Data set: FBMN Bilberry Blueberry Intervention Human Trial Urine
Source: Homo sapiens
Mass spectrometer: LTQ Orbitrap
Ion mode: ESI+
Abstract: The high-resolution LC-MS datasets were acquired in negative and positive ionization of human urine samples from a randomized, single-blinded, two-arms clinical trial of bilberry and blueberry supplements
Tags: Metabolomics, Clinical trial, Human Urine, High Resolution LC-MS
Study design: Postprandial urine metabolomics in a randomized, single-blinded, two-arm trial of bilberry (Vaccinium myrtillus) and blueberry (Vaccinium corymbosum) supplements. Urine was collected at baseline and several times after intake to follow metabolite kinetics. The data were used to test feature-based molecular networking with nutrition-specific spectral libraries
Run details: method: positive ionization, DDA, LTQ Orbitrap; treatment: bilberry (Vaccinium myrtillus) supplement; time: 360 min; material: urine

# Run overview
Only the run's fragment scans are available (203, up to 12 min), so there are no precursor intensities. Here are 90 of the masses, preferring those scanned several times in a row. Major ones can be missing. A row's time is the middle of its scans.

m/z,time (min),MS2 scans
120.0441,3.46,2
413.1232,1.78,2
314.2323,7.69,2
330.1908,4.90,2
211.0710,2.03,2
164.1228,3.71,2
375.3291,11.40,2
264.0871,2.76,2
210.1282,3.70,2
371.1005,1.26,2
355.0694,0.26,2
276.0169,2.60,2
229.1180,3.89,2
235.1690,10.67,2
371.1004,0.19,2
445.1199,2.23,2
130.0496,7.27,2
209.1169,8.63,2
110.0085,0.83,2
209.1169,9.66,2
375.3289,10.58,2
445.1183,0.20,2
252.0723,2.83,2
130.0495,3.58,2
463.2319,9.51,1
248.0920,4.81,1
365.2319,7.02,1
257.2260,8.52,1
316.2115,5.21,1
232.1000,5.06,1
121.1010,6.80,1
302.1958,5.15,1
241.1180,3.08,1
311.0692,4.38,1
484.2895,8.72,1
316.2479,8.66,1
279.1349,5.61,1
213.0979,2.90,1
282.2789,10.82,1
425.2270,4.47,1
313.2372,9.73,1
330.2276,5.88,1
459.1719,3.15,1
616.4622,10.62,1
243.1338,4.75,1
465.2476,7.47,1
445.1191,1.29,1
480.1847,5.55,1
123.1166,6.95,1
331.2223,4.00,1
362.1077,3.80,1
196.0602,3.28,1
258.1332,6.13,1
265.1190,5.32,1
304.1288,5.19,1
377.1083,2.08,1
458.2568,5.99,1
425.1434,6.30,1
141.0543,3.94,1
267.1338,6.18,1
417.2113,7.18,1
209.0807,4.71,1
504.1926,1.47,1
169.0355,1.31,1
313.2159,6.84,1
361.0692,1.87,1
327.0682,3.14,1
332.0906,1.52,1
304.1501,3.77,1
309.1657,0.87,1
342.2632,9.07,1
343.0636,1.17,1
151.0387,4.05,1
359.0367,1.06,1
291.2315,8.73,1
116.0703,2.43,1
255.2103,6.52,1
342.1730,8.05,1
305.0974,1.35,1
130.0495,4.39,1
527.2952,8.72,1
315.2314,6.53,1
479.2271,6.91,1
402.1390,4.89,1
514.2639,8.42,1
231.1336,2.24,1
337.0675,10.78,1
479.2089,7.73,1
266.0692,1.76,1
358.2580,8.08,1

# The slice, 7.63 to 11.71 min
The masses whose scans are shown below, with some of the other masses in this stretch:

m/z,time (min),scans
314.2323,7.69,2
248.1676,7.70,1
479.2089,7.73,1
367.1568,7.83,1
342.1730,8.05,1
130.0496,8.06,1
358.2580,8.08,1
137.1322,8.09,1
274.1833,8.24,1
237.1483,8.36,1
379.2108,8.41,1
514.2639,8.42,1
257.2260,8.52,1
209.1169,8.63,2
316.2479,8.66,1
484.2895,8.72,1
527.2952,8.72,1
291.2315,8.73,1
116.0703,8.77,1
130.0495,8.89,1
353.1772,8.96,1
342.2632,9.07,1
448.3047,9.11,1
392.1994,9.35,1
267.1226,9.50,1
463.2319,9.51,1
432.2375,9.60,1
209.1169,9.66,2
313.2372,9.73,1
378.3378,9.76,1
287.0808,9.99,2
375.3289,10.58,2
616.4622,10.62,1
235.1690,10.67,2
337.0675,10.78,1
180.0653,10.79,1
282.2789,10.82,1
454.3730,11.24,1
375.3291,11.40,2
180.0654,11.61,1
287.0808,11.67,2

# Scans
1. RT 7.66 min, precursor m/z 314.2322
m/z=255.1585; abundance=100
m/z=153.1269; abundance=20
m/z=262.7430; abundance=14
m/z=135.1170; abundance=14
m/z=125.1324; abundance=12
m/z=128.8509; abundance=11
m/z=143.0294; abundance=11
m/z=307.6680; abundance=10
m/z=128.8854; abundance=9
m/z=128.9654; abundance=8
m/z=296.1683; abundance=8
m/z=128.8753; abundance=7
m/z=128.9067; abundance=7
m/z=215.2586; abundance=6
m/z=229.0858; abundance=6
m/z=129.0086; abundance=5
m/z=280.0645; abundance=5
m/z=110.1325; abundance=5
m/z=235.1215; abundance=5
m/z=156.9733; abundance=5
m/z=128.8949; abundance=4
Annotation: Composition C17H32NO4+; not identified further.
Fragment ions: 255.1585 C14H23O4+ (loss of C3H9N); 153.1269 C10H17O+; 135.1170 C10H15+; 125.1324 C9H17+

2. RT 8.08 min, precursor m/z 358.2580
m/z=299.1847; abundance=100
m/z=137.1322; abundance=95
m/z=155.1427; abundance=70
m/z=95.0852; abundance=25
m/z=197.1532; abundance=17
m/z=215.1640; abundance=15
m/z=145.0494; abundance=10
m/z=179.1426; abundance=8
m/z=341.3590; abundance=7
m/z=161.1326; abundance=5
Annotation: Composition C19H36NO5+; not identified further.
Fragment ions: 299.1847 C16H27O5+ (loss of C3H9N); 215.1640 C12H23O3+; 197.1532 C12H21O2+; 179.1426 C12H19O+; 161.1326 C12H17+; 155.1427 C10H19O+; 145.0494 C6H9O4+; 137.1322 C10H17+; 95.0852 C7H11+

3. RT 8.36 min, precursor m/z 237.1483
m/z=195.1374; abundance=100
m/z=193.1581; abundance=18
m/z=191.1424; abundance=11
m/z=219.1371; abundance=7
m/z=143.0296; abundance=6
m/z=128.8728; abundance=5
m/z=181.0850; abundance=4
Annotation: Composition C14H21O3+; not identified further.
Fragment ions: 219.1371 C14H19O2+ (loss of H2O); 195.1374 C12H19O2+ (loss of C2H2O); 193.1581 C13H21O+ (loss of CO2); 191.1424 C13H19O+ (loss of CH2O2); 181.0850 C10H13O3+ (loss of C4H8)

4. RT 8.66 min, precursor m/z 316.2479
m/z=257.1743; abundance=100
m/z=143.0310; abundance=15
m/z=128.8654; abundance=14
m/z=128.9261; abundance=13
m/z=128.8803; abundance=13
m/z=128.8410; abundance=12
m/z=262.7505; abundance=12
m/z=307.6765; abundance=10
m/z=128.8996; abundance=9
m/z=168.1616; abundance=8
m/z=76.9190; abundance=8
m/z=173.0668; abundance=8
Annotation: Composition C17H34NO4+; not identified further.
Fragment ions: 257.1743 C14H25O4+ (loss of C3H9N)

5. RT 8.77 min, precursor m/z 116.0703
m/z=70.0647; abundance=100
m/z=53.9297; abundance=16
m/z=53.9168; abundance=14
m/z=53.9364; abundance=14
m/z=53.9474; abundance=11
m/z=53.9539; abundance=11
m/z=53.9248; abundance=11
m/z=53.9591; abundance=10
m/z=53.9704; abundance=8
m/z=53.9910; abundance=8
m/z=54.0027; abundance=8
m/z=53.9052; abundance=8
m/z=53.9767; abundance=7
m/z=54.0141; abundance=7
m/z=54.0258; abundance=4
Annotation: Likely formula C5H9NO2 ([M+H]+, ion C5H10NO2+). Likely class: Carboxylic acids and derivatives.
Fragment ions: 70.0647 C4H8N+ (loss of CH2O2)
Candidates for C5H9NO2 [M+H]+, with the chance of each: Proline, O=C(O)C1CCCN1: 21%; none of these: 79%

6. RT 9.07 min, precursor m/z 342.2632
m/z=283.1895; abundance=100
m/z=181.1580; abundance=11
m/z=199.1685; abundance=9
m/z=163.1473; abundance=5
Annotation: Composition C19H36NO4+; not identified further. Likely class: Fatty Acyls.
Fragment ions: 283.1895 C16H27O4+ (loss of C3H9N); 199.1685 C12H23O2+; 181.1580 C12H21O+; 163.1473 C12H19+

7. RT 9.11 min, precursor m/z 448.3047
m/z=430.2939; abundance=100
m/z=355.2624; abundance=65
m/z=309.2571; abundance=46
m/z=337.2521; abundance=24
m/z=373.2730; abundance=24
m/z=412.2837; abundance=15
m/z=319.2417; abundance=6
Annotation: Composition C26H42NO5+; not identified further. Likely class: Steroids and steroid derivatives.
Fragment ions: 430.2939 C26H40NO4+ (loss of H2O); 412.2837 C26H38NO3+ (loss of 2 H2O); 373.2730 C24H37O3+ (loss of C2H5NO2); 355.2624 C24H35O2+ (loss of C2H7NO3); 337.2521 C24H33O+; 319.2417 C24H31+; 309.2571 C23H33+

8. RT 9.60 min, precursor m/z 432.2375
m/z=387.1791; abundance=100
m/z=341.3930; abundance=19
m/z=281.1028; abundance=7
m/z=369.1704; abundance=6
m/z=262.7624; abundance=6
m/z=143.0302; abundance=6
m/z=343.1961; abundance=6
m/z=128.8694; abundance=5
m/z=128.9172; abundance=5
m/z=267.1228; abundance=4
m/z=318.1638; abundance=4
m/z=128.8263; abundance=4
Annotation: Ion formula probably C24H34NO6+.
Fragment ions: 387.1791 C22H27O6+ (loss of C2H7N); 267.1228 C14H19O5+

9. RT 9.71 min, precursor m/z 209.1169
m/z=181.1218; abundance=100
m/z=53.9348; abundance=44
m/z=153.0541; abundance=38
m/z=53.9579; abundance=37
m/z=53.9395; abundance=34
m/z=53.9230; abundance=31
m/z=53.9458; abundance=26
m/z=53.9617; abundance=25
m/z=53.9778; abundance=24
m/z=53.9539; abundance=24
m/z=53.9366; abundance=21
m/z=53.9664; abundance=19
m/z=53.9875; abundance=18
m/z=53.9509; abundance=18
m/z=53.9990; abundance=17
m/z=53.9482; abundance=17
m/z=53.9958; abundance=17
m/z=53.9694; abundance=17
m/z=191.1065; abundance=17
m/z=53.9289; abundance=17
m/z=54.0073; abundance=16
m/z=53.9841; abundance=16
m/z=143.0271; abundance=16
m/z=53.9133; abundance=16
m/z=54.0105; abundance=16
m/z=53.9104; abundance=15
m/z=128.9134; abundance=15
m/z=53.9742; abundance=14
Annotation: Composition C12H17O3+; not identified further. Much of the strong signal is not assigned to this ion.

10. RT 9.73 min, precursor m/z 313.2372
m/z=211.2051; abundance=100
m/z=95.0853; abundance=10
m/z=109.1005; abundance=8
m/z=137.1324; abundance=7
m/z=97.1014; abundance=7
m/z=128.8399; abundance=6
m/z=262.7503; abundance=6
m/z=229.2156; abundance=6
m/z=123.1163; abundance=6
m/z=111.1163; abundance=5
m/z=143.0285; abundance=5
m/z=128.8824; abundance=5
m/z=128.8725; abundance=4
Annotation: Likely formula C18H32O4 ([M+H]+, ion C18H33O4+).
Fragment ions: 229.2156 C14H29O2+ (loss of C4H4O2); 211.2051 C14H27O+; 137.1324 C10H17+; 123.1163 C9H15+; 111.1163 C8H15+; 109.1005 C8H13+; 97.1014 C7H13+; 95.0853 C7H11+

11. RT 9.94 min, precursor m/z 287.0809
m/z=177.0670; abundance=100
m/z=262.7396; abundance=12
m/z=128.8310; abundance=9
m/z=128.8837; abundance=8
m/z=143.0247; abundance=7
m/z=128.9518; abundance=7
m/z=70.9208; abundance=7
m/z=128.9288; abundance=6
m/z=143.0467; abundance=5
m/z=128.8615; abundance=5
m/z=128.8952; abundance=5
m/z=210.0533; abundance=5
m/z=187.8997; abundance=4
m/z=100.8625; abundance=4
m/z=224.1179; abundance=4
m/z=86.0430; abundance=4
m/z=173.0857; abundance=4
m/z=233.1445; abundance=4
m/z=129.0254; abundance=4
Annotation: Ion formula probably C9H21O6P2+.
Fragment ions: 177.0670 C7H14O3P+
Candidates for C9H20O6P2 [M+H]+, with the chance of each: CCC1(COP(C)(=O)OC)COP(C)(=O)OC1: 45%; none of these: 55%

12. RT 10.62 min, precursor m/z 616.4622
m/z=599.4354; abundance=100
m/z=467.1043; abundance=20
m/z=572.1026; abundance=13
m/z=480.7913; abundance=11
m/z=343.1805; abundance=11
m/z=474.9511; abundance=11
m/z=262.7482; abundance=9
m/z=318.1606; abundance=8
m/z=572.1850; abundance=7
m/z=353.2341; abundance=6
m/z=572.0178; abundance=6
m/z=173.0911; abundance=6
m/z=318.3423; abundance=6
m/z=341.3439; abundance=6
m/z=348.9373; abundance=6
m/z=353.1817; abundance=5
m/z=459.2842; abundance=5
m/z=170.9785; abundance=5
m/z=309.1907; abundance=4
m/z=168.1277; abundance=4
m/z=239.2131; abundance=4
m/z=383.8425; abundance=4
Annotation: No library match. No confident formula. Losses from the precursor: NH3 to 599.4354.

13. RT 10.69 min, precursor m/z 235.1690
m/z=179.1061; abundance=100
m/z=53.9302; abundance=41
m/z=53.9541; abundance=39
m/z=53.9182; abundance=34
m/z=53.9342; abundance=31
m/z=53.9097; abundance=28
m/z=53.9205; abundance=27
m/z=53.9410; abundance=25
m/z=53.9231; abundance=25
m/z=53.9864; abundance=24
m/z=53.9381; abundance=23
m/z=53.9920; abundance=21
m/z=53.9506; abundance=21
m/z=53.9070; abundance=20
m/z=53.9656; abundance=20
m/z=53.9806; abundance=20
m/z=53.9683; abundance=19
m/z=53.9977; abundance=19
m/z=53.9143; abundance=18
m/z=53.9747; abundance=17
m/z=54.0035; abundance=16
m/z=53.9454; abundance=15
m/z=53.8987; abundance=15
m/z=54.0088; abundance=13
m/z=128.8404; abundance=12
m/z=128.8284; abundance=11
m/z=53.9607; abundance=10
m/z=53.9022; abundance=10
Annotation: Ion formula probably C15H23O2+. Much of the strong signal is not assigned to this ion.

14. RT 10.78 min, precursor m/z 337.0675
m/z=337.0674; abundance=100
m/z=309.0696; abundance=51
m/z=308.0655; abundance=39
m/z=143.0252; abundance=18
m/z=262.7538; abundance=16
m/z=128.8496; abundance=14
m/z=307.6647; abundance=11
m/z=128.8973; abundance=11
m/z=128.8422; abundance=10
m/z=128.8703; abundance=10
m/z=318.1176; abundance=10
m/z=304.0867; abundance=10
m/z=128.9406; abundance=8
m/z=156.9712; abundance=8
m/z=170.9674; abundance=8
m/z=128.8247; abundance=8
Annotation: Ion formula probably C23H13OS+.

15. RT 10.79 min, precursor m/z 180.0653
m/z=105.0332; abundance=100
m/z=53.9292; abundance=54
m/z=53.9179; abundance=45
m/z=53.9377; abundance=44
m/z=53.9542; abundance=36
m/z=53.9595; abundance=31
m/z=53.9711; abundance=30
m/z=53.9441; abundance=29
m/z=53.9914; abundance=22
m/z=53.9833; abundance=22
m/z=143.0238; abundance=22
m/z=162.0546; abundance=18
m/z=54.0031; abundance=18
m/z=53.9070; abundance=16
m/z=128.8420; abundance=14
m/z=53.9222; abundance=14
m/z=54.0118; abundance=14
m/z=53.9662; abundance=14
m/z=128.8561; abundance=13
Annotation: Composition C9H10NO3+; not identified further. A better scan would help confirm this. Much of the strong signal is not assigned to this ion.

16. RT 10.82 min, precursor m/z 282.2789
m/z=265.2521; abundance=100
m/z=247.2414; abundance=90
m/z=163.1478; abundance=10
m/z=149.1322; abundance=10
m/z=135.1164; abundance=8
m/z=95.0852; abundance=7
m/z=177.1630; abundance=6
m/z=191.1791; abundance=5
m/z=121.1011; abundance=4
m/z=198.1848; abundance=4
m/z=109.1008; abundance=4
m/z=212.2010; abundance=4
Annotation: Composition C18H36NO+; not identified further. A better scan would help confirm this.
Fragment ions: 265.2521 C18H33O+ (loss of NH3); 247.2414 C18H31+ (loss of H2O + NH3); 212.2010 C13H26NO+ (loss of C5H10); 198.1848 C12H24NO+ (loss of C6H12); 149.1322 C11H17+; 135.1164 C10H15+; 121.1011 C9H13+; 109.1008 C8H13+; 95.0852 C7H11+

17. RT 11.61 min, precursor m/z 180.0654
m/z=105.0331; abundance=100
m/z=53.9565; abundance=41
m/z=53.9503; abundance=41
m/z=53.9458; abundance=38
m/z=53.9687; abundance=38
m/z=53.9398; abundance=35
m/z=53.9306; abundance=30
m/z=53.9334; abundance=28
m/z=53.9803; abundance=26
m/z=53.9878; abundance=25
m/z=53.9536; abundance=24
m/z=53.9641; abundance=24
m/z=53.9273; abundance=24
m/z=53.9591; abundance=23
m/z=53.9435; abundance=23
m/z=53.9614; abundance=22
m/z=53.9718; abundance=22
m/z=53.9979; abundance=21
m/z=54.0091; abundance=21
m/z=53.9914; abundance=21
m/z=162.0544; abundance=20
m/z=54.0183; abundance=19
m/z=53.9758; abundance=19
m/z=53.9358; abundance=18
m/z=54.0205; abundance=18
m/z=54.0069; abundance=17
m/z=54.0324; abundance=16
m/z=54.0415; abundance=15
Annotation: Tentatively Hippuric acid, O=C(O)CNC(=O)c1ccccc1 or a related isomer (C9H9NO3, [M+H]+). Much of the strong signal is not assigned to this ion.

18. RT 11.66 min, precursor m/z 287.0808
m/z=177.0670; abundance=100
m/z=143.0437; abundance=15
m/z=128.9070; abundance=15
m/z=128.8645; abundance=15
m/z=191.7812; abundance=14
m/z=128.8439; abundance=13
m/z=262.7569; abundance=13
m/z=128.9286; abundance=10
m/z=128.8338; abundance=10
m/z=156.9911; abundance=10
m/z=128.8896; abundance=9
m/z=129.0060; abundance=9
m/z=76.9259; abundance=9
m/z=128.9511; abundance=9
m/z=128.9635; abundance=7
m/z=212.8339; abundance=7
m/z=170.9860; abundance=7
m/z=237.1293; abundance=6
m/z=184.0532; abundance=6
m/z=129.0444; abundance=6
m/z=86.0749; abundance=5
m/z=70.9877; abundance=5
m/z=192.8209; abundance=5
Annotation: Ion formula probably C9H21O6P2+. Much of the strong signal is not assigned to this ion.

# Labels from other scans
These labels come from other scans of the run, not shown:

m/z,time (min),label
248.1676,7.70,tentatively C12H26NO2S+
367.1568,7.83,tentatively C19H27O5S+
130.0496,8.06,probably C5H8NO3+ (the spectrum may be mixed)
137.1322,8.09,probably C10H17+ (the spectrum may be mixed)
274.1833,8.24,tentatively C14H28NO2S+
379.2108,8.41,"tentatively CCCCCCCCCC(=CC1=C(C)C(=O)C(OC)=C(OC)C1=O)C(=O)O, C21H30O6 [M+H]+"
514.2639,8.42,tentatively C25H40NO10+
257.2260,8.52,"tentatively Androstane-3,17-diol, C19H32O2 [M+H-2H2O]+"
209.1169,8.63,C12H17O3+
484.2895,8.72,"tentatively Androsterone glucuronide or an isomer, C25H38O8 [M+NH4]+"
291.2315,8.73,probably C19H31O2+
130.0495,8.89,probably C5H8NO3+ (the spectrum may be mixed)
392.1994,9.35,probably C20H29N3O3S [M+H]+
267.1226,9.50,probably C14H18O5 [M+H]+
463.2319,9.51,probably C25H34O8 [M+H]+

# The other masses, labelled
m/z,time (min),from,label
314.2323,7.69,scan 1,C17H32NO4+
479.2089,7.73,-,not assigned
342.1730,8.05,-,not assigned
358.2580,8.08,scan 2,C19H36NO5+
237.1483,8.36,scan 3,C14H21O3+
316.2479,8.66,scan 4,C17H34NO4+
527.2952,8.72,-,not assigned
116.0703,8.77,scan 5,probably C5H9NO2 [M+H]+
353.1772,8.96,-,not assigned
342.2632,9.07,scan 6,C19H36NO4+
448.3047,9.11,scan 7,C26H42NO5+
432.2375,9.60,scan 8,tentatively C24H34NO6+
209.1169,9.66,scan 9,probably C12H17O3+ (the spectrum may be mixed)
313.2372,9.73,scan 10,probably C18H32O4 [M+H]+
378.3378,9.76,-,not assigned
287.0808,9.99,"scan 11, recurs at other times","tentatively C9H21O6P2+ (perhaps background, or a peak's tail)"
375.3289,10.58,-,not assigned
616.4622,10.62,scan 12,not assigned
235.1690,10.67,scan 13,tentatively C15H23O2+ (the spectrum may be mixed)
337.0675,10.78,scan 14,tentatively C23H13OS+
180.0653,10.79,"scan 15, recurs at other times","probably C9H10NO3+ (the spectrum may be mixed) (perhaps background, or a peak's tail)"
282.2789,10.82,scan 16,probably C18H36NO+
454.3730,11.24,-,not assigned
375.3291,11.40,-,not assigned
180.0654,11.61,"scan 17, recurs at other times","tentatively Hippuric acid or an isomer, C9H9NO3 [M+H]+ (the spectrum may be mixed) (perhaps background, or a peak's tail)"
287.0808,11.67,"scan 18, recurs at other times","tentatively C9H21O6P2+ (the spectrum may be mixed) (perhaps background, or a peak's tail)"